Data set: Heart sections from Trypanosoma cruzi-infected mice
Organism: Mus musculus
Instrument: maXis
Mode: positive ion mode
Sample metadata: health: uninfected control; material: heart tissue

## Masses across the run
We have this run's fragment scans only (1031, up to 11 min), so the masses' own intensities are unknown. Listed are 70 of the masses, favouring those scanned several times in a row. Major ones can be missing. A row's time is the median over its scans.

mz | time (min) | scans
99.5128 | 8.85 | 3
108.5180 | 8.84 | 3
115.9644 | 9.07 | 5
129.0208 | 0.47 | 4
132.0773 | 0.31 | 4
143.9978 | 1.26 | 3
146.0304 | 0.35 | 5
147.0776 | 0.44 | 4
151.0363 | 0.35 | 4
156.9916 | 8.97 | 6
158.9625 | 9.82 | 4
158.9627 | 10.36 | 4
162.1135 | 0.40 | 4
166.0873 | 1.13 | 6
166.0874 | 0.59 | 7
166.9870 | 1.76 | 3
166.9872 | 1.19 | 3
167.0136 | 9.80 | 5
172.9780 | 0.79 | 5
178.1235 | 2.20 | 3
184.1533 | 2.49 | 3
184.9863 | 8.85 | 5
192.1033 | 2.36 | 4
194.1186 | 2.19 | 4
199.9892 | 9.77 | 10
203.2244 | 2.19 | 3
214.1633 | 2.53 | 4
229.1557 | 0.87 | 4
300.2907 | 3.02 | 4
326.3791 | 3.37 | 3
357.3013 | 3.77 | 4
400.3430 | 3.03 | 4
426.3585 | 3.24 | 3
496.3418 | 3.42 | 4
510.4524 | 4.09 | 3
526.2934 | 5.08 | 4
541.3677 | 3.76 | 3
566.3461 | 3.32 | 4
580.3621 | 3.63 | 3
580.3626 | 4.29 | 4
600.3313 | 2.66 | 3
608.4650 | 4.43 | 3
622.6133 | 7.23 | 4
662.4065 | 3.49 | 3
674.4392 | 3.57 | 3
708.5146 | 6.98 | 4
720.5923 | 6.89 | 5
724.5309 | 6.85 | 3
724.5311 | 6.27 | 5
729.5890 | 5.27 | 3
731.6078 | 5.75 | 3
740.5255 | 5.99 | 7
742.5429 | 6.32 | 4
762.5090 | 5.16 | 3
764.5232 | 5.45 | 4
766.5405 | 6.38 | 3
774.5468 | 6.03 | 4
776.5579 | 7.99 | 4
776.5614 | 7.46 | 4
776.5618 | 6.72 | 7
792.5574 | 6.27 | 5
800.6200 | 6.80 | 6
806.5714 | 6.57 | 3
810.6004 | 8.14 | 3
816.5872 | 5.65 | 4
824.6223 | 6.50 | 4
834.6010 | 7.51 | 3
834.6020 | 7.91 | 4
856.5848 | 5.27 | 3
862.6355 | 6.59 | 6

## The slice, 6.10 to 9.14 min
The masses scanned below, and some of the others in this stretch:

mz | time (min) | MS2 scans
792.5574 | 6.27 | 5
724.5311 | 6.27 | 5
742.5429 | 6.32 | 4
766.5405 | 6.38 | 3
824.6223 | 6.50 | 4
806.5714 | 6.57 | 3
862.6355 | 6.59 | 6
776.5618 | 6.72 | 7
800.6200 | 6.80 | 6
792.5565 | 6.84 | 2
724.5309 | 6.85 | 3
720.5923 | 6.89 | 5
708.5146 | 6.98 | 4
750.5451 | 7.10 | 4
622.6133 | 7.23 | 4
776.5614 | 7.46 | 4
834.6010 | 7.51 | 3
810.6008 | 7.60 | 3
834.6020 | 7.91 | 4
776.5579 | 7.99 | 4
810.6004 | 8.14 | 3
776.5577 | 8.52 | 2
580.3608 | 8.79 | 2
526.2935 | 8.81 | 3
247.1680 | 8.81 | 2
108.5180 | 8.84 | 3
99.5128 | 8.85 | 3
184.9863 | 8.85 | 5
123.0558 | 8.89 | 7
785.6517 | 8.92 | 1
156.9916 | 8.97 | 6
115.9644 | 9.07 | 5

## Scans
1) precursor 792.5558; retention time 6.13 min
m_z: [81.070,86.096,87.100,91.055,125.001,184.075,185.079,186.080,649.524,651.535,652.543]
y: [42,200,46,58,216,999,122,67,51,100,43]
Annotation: Composition C45H79NO8P+; not identified further. Class: Glycerophospholipids. This scan alone may not settle the call.
Assigned peaks:
  81.070 = C6H9+
  86.096 = C5H12N+
  91.055 = C7H7+
  649.524 = C43H69O4+
  651.535 = C43H71O4+
  652.543 = C39H75NO4P+

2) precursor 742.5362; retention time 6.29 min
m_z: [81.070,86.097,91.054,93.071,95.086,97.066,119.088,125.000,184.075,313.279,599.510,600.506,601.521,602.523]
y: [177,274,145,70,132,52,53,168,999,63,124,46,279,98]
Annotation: Composition C41H77NO8P+; not identified further. Class: Glycerophospholipids.
Assigned peaks:
  81.070 = C6H9+
  86.097 = C5H12N+
  91.054 = C7H7+
  93.071 = C7H9+
  95.086 = C7H11+
  601.521 = C39H69O4+

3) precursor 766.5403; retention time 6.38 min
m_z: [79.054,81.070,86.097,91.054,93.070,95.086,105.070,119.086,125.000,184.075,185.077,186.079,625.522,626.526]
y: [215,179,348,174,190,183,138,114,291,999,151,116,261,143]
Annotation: Composition C43H77NO8P+; not identified further. Class: Glycerophospholipids.
Assigned peaks:
  79.054 = C6H7+
  81.070 = C6H9+
  86.097 = C5H12N+
  91.054 = C7H7+
  93.070 = C7H9+
  95.086 = C7H11+
  105.070 = C8H9+
  119.086 = C9H11+
  625.522 = C41H69O4+
  626.526 = C37H73NO4P+

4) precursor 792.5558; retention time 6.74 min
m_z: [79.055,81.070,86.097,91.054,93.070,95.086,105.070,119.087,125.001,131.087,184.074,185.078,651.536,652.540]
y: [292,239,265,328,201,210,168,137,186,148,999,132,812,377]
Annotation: Composition C45H79NO8P+; not identified further. Class: Glycerophospholipids.
Assigned peaks:
  79.055 = C6H7+
  81.070 = C6H9+
  86.097 = C5H12N+
  91.054 = C7H7+
  93.070 = C7H9+
  95.086 = C7H11+
  105.070 = C8H9+
  119.087 = C9H11+
  131.087 = C10H11+
  651.536 = C43H71O4+

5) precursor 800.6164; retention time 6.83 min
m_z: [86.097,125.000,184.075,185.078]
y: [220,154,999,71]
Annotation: Ion C45H87NO8P+, likely [M+H]+ of C45H86NO8P; structure open. Class: Glycerophospholipids.
Assigned peaks:
  86.097 = C5H12N+

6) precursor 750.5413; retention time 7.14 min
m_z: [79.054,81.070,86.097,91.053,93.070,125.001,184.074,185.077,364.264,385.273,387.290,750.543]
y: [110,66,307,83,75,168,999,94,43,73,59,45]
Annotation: Tentative composition C43H77NO7P+.
Assigned peaks:
  79.054 = C6H7+
  81.070 = C6H9+
  86.097 = C5H12N+
  91.053 = C7H7+
  93.070 = C7H9+
  387.290 = C25H39O3+
  750.543 = precursor

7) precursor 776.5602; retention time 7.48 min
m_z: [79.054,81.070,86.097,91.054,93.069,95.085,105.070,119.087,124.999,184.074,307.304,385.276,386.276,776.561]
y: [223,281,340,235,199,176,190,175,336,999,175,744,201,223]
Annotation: Tentative composition C45H79NO7P+. Class: Glycerophospholipids.
Assigned peaks:
  79.054 = C6H7+
  81.070 = C6H9+
  86.097 = C5H12N+
  91.054 = C7H7+
  93.069 = C7H9+
  95.085 = C7H11+
  105.070 = C8H9+
  119.087 = C9H11+
  385.276 = C25H37O3+
  776.561 = precursor

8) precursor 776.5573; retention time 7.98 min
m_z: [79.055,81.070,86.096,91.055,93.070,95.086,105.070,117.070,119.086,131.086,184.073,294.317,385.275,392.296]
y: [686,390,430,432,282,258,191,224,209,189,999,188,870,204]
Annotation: Tentative composition C45H79NO7P+. Class: Glycerophospholipids.
Assigned peaks:
  79.055 = C6H7+
  81.070 = C6H9+
  86.096 = C5H12N+
  91.055 = C7H7+
  93.070 = C7H9+
  95.086 = C7H11+
  105.070 = C8H9+
  117.070 = C9H9+
  119.086 = C9H11+
  131.086 = C10H11+
  294.317 = C20H40N+

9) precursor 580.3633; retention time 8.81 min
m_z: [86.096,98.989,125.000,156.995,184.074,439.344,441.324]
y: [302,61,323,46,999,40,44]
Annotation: Ion C28H55NO9P+, likely [M+H]+ of C28H54NO9P; structure open. Class: Glycerophospholipids.
Assigned peaks:
  86.096 = C5H12N+
  439.344 = C26H47O5+
  441.324 = C25H45O6+

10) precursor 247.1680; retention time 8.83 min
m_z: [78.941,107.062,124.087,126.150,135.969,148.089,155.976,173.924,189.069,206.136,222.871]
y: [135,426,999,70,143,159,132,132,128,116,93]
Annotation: Composition C12H19N6+; not identified further. This scan alone may not settle the call.
Assigned peaks:
  107.062 = C6H7N2+
  124.087 = C6H10N3+
  148.089 = C8H10N3+ (loss of C4H9N3)

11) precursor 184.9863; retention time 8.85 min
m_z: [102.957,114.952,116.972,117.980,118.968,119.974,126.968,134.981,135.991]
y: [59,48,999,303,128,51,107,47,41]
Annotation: Likely inorganic or metal-containing ion. This scan alone may not settle the call.

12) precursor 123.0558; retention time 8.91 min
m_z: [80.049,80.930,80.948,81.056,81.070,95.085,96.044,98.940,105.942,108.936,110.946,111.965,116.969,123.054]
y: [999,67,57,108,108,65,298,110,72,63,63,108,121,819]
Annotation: Ranked ion formulas (unconfirmed): C6H7N2O+ 0.30. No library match.

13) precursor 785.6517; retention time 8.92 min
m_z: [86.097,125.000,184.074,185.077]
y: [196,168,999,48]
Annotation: sphingomyelin; SM 40:2;O2; C45H89N2O6P; [M+H]+.
Assigned peaks:
  86.097 = C5H12N+

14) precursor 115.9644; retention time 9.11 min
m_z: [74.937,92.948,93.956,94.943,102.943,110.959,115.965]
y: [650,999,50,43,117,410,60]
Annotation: Likely inorganic or metal-containing ion.

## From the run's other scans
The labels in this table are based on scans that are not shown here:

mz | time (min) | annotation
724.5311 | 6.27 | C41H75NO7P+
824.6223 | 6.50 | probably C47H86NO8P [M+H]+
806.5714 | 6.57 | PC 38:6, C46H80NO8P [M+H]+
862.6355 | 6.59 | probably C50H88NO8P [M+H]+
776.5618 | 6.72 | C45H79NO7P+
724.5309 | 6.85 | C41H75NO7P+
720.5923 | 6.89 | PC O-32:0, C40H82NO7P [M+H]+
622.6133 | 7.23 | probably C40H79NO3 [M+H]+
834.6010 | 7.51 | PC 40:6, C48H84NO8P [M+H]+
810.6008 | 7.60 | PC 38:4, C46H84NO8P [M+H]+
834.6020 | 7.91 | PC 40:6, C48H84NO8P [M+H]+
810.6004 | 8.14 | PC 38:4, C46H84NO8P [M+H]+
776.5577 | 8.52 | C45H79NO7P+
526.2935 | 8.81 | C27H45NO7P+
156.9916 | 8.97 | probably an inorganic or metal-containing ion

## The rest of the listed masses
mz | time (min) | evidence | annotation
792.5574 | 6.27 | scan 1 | probably C45H79NO8P+
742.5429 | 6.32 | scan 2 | C41H77NO8P+
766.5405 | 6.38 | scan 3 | C43H77NO8P+
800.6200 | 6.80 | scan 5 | probably C45H86NO8P [M+H]+
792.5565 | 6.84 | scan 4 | C45H79NO8P+
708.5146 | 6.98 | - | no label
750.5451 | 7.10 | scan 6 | tentatively C43H77NO7P+
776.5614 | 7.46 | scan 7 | tentatively C45H79NO7P+
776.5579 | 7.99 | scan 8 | tentatively C45H79NO7P+
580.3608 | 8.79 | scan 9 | probably C28H54NO9P [M+H]+
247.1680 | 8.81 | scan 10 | probably C12H19N6+
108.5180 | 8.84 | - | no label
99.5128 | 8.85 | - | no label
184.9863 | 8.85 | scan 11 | probably an inorganic or metal-containing ion
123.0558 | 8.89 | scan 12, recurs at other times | no label (perhaps background, or a peak's tail)
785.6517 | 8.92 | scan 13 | SM 40:2;O2, C45H89N2O6P [M+H]+
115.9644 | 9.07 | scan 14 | probably an inorganic or metal-containing ion